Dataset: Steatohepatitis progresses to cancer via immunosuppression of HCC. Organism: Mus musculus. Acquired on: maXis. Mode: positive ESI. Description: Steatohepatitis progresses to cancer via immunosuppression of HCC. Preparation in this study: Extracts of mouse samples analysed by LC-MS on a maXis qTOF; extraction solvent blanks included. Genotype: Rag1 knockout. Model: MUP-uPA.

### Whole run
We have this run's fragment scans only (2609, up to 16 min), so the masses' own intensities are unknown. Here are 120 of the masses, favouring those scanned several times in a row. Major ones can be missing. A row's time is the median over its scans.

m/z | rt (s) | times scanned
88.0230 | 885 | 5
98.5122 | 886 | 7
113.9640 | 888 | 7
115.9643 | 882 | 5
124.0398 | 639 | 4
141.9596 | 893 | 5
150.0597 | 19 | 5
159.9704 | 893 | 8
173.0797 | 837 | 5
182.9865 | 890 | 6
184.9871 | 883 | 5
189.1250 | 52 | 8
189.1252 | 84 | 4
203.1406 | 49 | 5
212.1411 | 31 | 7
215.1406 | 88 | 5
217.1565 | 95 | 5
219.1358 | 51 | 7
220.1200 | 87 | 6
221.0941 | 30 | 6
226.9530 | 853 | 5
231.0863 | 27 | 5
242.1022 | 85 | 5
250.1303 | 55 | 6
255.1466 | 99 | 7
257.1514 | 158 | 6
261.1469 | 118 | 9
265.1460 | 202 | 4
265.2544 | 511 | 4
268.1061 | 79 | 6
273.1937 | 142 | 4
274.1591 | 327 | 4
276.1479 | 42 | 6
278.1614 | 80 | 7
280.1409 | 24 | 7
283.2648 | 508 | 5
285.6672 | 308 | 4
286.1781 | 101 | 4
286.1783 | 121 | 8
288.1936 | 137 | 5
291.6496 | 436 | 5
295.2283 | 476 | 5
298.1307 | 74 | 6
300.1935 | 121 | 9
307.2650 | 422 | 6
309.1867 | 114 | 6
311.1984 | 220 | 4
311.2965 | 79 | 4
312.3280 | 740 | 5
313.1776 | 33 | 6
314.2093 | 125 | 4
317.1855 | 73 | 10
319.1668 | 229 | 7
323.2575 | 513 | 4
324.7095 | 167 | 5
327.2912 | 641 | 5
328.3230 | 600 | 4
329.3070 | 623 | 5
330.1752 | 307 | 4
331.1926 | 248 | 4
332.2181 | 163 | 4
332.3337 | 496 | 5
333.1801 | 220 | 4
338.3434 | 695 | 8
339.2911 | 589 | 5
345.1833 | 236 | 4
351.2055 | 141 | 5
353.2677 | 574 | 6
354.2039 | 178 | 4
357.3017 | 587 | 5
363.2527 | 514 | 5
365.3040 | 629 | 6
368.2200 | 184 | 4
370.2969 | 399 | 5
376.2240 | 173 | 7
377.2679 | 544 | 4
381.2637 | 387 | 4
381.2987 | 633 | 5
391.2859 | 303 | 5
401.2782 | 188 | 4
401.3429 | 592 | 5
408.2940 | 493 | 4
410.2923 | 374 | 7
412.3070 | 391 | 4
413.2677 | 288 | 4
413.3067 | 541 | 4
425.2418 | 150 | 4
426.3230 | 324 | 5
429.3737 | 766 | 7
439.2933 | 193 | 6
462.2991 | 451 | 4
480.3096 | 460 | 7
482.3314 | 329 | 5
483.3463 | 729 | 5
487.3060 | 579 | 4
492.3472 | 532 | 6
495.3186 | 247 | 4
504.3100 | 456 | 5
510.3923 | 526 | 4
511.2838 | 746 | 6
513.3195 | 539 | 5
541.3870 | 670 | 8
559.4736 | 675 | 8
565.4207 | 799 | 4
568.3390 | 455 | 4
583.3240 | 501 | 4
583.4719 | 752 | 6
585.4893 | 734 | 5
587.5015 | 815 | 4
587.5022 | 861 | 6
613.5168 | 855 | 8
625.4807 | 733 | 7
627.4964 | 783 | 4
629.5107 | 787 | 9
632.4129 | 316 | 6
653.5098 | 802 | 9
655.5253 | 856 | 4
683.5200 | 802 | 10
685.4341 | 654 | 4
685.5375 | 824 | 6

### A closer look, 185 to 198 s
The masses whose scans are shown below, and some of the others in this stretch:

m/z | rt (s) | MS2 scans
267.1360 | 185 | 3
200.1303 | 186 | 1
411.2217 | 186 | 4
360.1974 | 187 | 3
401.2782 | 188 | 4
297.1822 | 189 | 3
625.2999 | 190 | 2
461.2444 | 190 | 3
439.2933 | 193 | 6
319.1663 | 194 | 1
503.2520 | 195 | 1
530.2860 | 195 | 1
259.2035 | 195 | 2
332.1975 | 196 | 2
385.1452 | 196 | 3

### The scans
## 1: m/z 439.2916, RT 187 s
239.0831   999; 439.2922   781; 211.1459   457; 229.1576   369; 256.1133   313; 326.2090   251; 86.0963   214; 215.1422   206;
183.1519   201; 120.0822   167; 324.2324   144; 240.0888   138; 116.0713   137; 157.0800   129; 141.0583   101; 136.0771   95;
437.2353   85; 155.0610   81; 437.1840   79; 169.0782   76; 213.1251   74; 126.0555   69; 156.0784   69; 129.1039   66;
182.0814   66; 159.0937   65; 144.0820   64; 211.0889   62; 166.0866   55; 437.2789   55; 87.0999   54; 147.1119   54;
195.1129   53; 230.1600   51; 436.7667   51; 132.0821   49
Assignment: Ion C22H39N4O5+, likely [M+H]+ of C22H38N4O5; structure open. Confidence 0.94.
Peak formulas, by exact mass: 86.0963: C5H12N+; 116.0713: C5H10NO2+; 120.0822: C8H10N+; 126.0555: C6H8NO2+; 129.1039: C6H13N2O+; 132.0821: C9H10N+; 136.0771: C8H10NO+; 144.0820: C10H10N+; 147.1119: C6H15N2O2+; 155.0610: C10H7N2+; 156.0784: C6H10N3O2+; 159.0937: C10H11N2+; 166.0866: C9H12NO2+; 169.0782: C11H9N2+; 182.0814: C9H12NO3+; 183.1519: C10H19N2O+; 195.1129: C10H15N2O2+; 211.0889: C13H11N2O+; 211.1459: C11H19N2O2+; 213.1251: C10H17N2O3+; 239.0831: C14H11N2O2+; 326.2090: C16H28N3O4+; 439.2922: C22H39N4O5+ (precursor)

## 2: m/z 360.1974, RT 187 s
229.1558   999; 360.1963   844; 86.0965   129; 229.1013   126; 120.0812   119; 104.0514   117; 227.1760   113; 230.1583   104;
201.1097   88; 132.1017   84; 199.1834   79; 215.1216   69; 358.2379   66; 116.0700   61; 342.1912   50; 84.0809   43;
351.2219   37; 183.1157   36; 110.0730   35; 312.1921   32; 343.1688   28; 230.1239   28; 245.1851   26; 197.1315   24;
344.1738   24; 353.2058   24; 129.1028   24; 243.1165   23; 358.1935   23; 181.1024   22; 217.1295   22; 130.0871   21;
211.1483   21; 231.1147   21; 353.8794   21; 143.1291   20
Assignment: Ion formula probably C16H30N3O4S+. Confidence 0.84.
Peak formulas, by exact mass: 84.0809: C5H10N+; 86.0965: C5H12N+; 104.0514: C7H6N+; 116.0700: C5H10NO2+; 120.0812: C8H10N+; 132.1017: C6H14NO2+; 199.1834: C11H23N2O+; 227.1760: C12H23N2O2+; 229.1013: C10H17N2O2S+; 229.1558: C11H21N2O3+; 360.1963: C16H30N3O4S+ (precursor)
Ranked candidates for C16H29N3O4S [M+H]+: 6% Met-Pro-Ile, CCC(C)C(NC(=O)C1CCCN1C(=O)C(N)CCSC)C(=O)O; 4% Met-Pro-Leu, CSCCC(N)C(=O)N1CCCC1C(=O)NC(CC(C)C)C(=O)O; 90% not listed

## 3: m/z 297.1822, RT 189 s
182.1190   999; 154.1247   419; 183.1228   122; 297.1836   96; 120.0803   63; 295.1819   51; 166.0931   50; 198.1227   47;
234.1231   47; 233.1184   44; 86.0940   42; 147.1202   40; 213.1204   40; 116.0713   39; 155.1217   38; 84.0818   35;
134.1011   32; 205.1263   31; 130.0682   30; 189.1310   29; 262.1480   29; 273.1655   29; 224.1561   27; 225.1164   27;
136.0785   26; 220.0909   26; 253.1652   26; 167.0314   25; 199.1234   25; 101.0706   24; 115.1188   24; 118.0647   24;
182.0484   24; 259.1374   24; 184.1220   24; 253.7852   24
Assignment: Ion C15H25N2O4+, likely [M+H]+ of C15H24N2O4; structure open. This scan alone may not settle the call. Confidence 0.78.
Peak formulas, by exact mass: 120.0803: C8H10N+; 154.1247: C9H16NO+; 182.1190: C10H16NO2+; 233.1184: C14H17O3+; 297.1836: C15H25N2O4+ (precursor)

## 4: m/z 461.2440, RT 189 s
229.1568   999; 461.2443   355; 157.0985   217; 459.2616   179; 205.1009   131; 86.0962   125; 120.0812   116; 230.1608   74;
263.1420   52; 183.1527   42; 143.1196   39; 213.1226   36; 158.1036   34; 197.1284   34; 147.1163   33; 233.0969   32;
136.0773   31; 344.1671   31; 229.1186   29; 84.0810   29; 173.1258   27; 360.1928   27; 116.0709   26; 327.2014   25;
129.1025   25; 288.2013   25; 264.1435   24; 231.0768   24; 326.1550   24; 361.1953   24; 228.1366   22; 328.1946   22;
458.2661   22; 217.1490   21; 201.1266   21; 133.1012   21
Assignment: Ion C20H37N4O6S+, likely [M+H]+ of C20H36N4O6S; structure open. Confidence 0.91. Likely class: Carboxylic acids and derivatives.
Peak formulas, by exact mass: 86.0962: C5H12N+; 120.0812: C8H10N+; 157.0985: C7H13N2O2+; 229.1568: C11H21N2O3+; 461.2443: C20H37N4O6S+ (precursor)
Ranked candidates for C20H36N4O6S [M+H]+: 13% CCC(C)C(NC(=O)C1CCCN1C(=O)C(CCSC)NC(=O)C(N)C(C)O)C(=O)O (in silico); 6% CSCCC(NC(=O)C(N)C(C)O)C(=O)N1CCCC1C(=O)NC(CC(C)C)C(=O)O (in silico); 81% not listed

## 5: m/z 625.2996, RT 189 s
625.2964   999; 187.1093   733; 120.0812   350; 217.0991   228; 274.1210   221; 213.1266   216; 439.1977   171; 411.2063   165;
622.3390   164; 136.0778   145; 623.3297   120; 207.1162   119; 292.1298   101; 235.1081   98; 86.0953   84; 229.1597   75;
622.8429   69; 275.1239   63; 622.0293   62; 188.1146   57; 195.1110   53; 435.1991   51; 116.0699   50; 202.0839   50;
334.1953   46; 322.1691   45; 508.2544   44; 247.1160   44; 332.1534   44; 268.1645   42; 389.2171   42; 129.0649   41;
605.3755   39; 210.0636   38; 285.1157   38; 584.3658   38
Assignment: Ion formula probably C31H41N6O8+. This scan alone may not settle the call. Confidence 0.68.
Peak formulas, by exact mass: 86.0953: C5H12N+; 120.0812: C8H10N+; 136.0778: C8H10NO+; 187.1093: C8H15N2O3+; 195.1110: C5H15N4O4+; 202.0839: C7H12N3O4+; 217.0991: C12H13N2O2+; 229.1597: C16H21O+; 235.1081: C12H15N2O3+; 508.2544: C27H34N5O5+; 625.2964: C31H41N6O8+ (precursor)

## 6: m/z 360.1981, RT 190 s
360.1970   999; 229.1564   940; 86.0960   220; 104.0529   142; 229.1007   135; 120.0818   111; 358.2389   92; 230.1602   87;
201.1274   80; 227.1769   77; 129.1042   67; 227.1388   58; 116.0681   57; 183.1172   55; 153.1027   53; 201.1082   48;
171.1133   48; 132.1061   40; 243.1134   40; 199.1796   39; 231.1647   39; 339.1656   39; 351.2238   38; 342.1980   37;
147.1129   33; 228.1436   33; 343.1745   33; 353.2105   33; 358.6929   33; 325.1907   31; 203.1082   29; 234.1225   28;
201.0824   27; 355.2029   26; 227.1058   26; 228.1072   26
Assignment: Ion formula probably C16H30N3O4S+. Confidence 0.84.
Peak formulas, by exact mass: 86.0960: C5H12N+; 104.0529: C4H10NS+; 120.0818: C8H10N+; 129.1042: C6H13N2O+; 153.1027: C8H13N2O+; 171.1133: C8H15N2O2+; 183.1172: C14H15+; 199.1796: C11H23N2O+; 201.1082: C9H17N2OS+; 201.1274: C14H17O+; 227.1388: C11H19N2O3+; 227.1769: C12H23N2O2+; 229.1007: C10H17N2O2S+; 229.1564: C11H21N2O3+; 360.1970: C16H30N3O4S+ (precursor)
Ranked candidates for C16H29N3O4S [M+H]+: 6% Met-Pro-Ile, CCC(C)C(NC(=O)C1CCCN1C(=O)C(N)CCSC)C(=O)O; 4% Met-Pro-Leu, CSCCC(N)C(=O)N1CCCC1C(=O)NC(CC(C)C)C(=O)O; 90% not listed

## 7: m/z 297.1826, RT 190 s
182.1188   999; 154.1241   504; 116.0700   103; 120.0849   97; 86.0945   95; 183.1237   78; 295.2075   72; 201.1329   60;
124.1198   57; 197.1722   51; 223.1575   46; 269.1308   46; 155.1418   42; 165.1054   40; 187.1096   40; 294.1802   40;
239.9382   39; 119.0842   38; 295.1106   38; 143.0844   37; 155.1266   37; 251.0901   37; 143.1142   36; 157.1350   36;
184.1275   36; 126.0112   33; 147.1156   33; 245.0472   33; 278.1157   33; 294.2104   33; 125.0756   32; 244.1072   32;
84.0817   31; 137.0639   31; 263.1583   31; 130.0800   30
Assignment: Ion C15H25N2O4+, likely [M+H]+ of C15H24N2O4; structure open. This scan alone may not settle the call. Confidence 0.78.
Peak formulas, by exact mass: 116.0700: C5H10NO2+; 154.1241: C9H16NO+; 182.1188: C10H16NO2+

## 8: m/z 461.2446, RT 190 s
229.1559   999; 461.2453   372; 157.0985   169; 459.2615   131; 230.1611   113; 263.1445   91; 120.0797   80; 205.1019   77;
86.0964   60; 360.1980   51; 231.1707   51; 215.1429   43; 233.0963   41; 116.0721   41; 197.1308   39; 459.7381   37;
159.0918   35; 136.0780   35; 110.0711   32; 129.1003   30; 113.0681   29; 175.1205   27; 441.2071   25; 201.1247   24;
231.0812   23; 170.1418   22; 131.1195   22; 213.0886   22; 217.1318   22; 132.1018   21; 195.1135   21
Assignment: Ion C20H37N4O6S+, likely [M+H]+ of C20H36N4O6S; structure open. Confidence 0.89. Likely class: Carboxylic acids and derivatives.
Peak formulas, by exact mass: 86.0964: C5H12N+; 116.0721: C5H10NO2+; 120.0797: C8H10N+; 157.0985: C7H13N2O2+; 229.1559: C11H21N2O3+; 231.1707: C11H23N2O3+; 461.2453: C20H37N4O6S+ (precursor)
Ranked candidates for C20H36N4O6S [M+H]+: 13% CCC(C)C(NC(=O)C1CCCN1C(=O)C(CCSC)NC(=O)C(N)C(C)O)C(=O)O (in silico); 6% CSCCC(NC(=O)C(N)C(C)O)C(=O)N1CCCC1C(=O)NC(CC(C)C)C(=O)O (in silico); 81% not listed

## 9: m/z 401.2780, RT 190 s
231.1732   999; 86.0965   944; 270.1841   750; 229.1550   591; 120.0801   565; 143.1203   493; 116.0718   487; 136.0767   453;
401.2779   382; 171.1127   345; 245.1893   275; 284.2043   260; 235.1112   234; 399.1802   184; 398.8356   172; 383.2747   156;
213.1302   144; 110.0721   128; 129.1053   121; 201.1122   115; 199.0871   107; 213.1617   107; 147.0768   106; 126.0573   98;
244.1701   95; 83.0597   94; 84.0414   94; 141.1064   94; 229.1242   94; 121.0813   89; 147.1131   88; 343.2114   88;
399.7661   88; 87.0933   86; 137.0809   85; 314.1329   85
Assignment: Ion C19H37N4O5+, likely [M+H]+ of C19H36N4O5; structure open. Confidence 0.95.
Peak formulas, by exact mass: 83.0597: C4H7N2+; 86.0965: C5H12N+; 87.0933: C4H11N2+; 110.0721: C5H8N3+; 116.0718: C5H10NO2+; 120.0801: C8H10N+; 126.0573: C6H8NO2+; 136.0767: C8H10NO+; 143.1203: C7H15N2O+; 147.0768: C5H11N2O3+; 147.1131: C6H15N2O2+; 171.1127: C8H15N2O2+; 199.0871: C12H11N2O+; 213.1302: C15H17O+; 213.1617: C11H21N2O2+; 229.1550: C11H21N2O3+; 244.1701: C16H22NO+; 401.2779: C19H37N4O5+ (precursor)

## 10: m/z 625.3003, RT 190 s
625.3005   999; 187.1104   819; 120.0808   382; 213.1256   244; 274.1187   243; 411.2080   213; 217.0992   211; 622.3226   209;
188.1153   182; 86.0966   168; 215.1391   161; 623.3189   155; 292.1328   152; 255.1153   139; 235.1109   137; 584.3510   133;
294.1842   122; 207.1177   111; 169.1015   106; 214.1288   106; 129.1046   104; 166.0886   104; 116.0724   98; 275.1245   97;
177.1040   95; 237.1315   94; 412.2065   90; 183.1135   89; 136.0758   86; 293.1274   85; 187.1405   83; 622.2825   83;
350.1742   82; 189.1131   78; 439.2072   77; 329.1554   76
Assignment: Ion formula probably C31H41N6O8+. This scan alone may not settle the call. Confidence 0.75.
Peak formulas, by exact mass: 86.0966: C5H12N+; 116.0724: C5H10NO2+; 120.0808: C8H10N+; 129.1046: C6H13N2O+; 136.0758: C8H10NO+; 166.0886: C9H12NO2+; 169.1015: C13H13+; 177.1040: C10H13N2O+; 183.1135: C9H15N2O2+; 187.1104: C8H15N2O3+; 207.1177: C16H15+; 213.1256: C10H17N2O3+; 215.1391: C10H19N2O3+; 217.0992: C12H13N2O2+; 625.3005: C31H41N6O8+ (precursor)

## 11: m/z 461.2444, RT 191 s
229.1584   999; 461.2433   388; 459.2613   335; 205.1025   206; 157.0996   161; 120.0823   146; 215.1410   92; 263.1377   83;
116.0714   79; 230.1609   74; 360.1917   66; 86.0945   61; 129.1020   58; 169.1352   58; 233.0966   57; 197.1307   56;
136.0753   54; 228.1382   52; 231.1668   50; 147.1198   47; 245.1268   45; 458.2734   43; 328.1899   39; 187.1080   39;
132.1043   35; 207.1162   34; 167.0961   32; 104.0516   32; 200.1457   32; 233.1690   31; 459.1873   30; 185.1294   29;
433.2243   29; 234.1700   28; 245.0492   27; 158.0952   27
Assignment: Ion C20H37N4O6S+, likely [M+H]+ of C20H36N4O6S; structure open. Confidence 0.86. Likely class: Carboxylic acids and derivatives. This scan alone may not settle the call.
Peak formulas, by exact mass: 116.0714: C5H10NO2+; 120.0823: C8H10N+; 129.1020: C6H13N2O+; 147.1198: C8H19S+; 157.0996: C7H13N2O2+; 169.1352: C9H17N2O+; 197.1307: C10H17N2O2+; 215.1410: C10H19N2O3+; 231.1668: C10H23N4S+; 245.1268: C9H17N4O4+; 360.1917: C19H26N3O4+; 461.2433: C20H37N4O6S+ (precursor)

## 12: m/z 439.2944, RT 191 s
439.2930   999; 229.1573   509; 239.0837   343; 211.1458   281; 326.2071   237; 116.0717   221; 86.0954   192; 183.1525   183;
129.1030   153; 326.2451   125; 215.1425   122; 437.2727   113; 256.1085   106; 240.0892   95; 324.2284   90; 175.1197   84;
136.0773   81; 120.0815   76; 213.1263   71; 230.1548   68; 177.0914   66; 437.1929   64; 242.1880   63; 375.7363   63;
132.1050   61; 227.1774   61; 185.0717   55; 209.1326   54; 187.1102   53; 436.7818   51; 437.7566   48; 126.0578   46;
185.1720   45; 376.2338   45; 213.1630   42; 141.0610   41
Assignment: Ion C22H39N4O5+, likely [M+H]+ of C22H38N4O5; structure open. Confidence 0.92. Likely class: Polypeptides. This scan alone may not settle the call.
Peak formulas, by exact mass: 86.0954: C5H12N+; 116.0717: C5H10NO2+; 120.0815: C8H10N+; 129.1030: C6H13N2O+; 136.0773: C8H10NO+; 175.1197: C6H15N4O2+; 177.0914: C11H13O2+; 185.0717: C11H9N2O+; 187.1102: C8H15N2O3+; 209.1326: C16H17+; 211.1458: C11H19N2O2+; 227.1774: C12H23N2O2+; 230.1548: C15H20NO+; 239.0837: C14H11N2O2+; 242.1880: C12H24N3O2+; 324.2284: C17H30N3O3+; 326.2071: C16H28N3O4+; 326.2451: C17H32N3O3+; 439.2930: C22H39N4O5+ (precursor)
Ranked candidates for C22H38N4O5 [M+H]+: 6% CCC(C)C(N)C(=O)N1CCCC1C(=O)NC(CC(C)C)C(=O)N1CCCC1C(=O)O (in silico); 6% CC(C)CC(N)C(=O)N1CCCC1C(=O)NC(CC(C)C)C(=O)N1CCCC1C(=O)O (in silico); 4% CCC(C)C(NC(=O)C1CCCN1C(=O)C(N)CC(C)C)C(=O)N1CCCC1C(=O)O (in silico); 84% not listed

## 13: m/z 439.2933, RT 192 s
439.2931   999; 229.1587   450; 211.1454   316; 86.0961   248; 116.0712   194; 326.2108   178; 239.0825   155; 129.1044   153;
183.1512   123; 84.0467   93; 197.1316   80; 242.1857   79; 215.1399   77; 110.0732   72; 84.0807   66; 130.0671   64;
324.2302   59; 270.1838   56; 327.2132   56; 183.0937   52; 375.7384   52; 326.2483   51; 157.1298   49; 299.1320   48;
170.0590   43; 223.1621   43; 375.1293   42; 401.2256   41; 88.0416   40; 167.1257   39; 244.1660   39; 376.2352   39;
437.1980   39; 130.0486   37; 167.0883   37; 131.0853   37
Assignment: Ion C22H39N4O5+, likely [M+H]+ of C22H38N4O5; structure open. Confidence 0.93. Likely class: Polypeptides. This scan alone may not settle the call.
Peak formulas, by exact mass: 84.0467: C4H6NO+; 84.0807: C5H10N+; 86.0961: C5H12N+; 88.0416: C3H6NO2+; 116.0712: C5H10NO2+; 129.1044: C6H13N2O+; 130.0671: C9H8N+; 131.0853: C10H11+; 167.0883: C13H11+; 183.0937: C12H11N2+; 183.1512: C10H19N2O+; 211.1454: C11H19N2O2+; 215.1399: C10H19N2O3+; 229.1587: C16H21O+; 239.0825: C14H11N2O2+; 242.1857: C12H24N3O2+; 244.1660: C11H22N3O3+; 270.1838: C13H24N3O3+; 324.2302: C17H30N3O3+; 439.2931: C22H39N4O5+ (precursor)
Ranked candidates for C22H38N4O5 [M+H]+: 6% CCC(C)C(N)C(=O)N1CCCC1C(=O)NC(CC(C)C)C(=O)N1CCCC1C(=O)O (in silico); 6% CC(C)CC(N)C(=O)N1CCCC1C(=O)NC(CC(C)C)C(=O)N1CCCC1C(=O)O (in silico); 4% CCC(C)C(NC(=O)C1CCCN1C(=O)C(N)CC(C)C)C(=O)N1CCCC1C(=O)O (in silico); 84% not listed

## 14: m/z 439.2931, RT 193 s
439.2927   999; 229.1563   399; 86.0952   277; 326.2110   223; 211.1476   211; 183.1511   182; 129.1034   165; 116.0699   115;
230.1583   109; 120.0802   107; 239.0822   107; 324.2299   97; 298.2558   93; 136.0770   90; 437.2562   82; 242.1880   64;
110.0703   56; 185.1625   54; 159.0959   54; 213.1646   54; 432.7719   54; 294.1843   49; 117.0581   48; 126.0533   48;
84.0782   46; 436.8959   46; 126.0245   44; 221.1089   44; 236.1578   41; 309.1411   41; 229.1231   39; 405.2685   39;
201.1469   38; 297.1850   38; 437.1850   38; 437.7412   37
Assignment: Ion C22H39N4O5+, likely [M+H]+ of C22H38N4O5; structure open. Confidence 0.93. Likely class: Polypeptides. This scan alone may not settle the call.
Peak formulas, by exact mass: 86.0952: C5H12N+; 110.0703: C5H8N3+; 120.0802: C8H10N+; 129.1034: C6H13N2O+; 136.0770: C8H10NO+; 183.1511: C10H19N2O+; 213.1646: C16H21+; 221.1089: C15H13N2+; 229.1231: C15H17O2+; 229.1563: C11H21N2O3+; 239.0822: C14H11N2O2+; 242.1880: C12H24N3O2+; 298.2558: C21H32N+; 324.2299: C17H30N3O3+; 439.2927: C22H39N4O5+ (precursor)
Ranked candidates for C22H38N4O5 [M+H]+: 6% CCC(C)C(N)C(=O)N1CCCC1C(=O)NC(CC(C)C)C(=O)N1CCCC1C(=O)O (in silico); 6% CC(C)CC(N)C(=O)N1CCCC1C(=O)NC(CC(C)C)C(=O)N1CCCC1C(=O)O (in silico); 4% CCC(C)C(NC(=O)C1CCCN1C(=O)C(N)CC(C)C)C(=O)N1CCCC1C(=O)O (in silico); 84% not listed

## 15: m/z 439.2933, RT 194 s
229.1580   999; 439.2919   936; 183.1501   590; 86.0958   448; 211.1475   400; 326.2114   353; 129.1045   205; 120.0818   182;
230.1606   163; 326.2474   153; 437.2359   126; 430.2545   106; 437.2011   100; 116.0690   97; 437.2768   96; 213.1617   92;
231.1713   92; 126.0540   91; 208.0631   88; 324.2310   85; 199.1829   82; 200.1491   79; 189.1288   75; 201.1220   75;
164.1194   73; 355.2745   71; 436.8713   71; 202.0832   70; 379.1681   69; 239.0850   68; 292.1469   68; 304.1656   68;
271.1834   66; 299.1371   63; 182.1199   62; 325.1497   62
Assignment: Ion formula probably C22H39N4O5+. Confidence 0.58.
Peak formulas, by exact mass: 86.0958: C5H12N+; 120.0818: C8H10N+; 129.1045: C6H13N2O+; 164.1194: C9H14N3+; 182.1199: C10H16NO2+; 183.1501: C10H19N2O+; 189.1288: C13H17O+; 199.1829: C11H23N2O+; 202.0832: C7H12N3O4+; 208.0631: C10H10NO4+; 213.1617: C11H21N2O2+; 231.1713: C11H23N2O3+; 299.1371: C12H19N4O5+; 324.2310: C17H30N3O3+; 325.1497: C14H21N4O5+; 326.2474: C17H32N3O3+; 355.2745: C18H35N4O3+; 439.2919: C22H39N4O5+ (precursor)

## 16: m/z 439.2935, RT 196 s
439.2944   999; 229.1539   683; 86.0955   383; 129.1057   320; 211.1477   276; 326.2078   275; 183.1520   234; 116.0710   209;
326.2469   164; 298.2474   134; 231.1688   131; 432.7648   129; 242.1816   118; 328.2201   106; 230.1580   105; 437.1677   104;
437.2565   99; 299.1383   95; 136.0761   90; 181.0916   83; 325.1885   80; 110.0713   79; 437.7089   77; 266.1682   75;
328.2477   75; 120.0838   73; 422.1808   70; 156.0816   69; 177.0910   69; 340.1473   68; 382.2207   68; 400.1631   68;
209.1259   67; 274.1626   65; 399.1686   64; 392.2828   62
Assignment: Ion C22H39N4O5+, likely [M+H]+ of C22H38N4O5; structure open. Confidence 0.92. Likely class: Polypeptides. This scan alone may not settle the call.
Peak formulas, by exact mass: 86.0955: C5H12N+; 110.0713: C5H8N3+; 116.0710: C5H10NO2+; 136.0761: C8H10NO+; 156.0816: C11H10N+; 177.0910: C11H13O2+; 183.1520: C10H19N2O+; 209.1259: C6H17N4O4+; 229.1539: C11H21N2O3+; 298.2474: C16H32N3O2+; 299.1383: C12H19N4O5+; 325.1885: C15H25N4O4+; 326.2078: C16H28N3O4+; 326.2469: C17H32N3O3+; 328.2477: C18H34NO4+; 439.2944: C22H39N4O5+ (precursor)
Ranked candidates for C22H38N4O5 [M+H]+: 4% CCC(C)C(N)C(=O)N1CCCC1C(=O)NC(CC(C)C)C(=O)N1CCCC1C(=O)O (in silico); 4% CC(C)CC(N)C(=O)N1CCCC1C(=O)NC(CC(C)C)C(=O)N1CCCC1C(=O)O (in silico); 3% CCC(C)C(NC(=O)C1CCCN1C(=O)C(N)CC(C)C)C(=O)N1CCCC1C(=O)O (in silico); 89% not listed

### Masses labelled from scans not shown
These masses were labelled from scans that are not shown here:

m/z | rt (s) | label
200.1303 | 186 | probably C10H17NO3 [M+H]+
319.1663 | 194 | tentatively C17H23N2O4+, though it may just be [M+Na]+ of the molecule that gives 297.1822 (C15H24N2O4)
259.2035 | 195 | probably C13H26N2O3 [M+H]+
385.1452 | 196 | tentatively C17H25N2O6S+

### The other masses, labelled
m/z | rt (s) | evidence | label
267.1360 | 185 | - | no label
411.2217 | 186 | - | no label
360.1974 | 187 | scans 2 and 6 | tentatively C16H30N3O4S+
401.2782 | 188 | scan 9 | probably C19H36N4O5 [M+H]+
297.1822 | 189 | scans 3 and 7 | probably C15H24N2O4 [M+H]+
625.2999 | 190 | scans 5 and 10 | tentatively C31H41N6O8+
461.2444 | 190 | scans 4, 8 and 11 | probably C20H36N4O6S [M+H]+
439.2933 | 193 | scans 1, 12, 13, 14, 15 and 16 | probably C22H38N4O5 [M+H]+
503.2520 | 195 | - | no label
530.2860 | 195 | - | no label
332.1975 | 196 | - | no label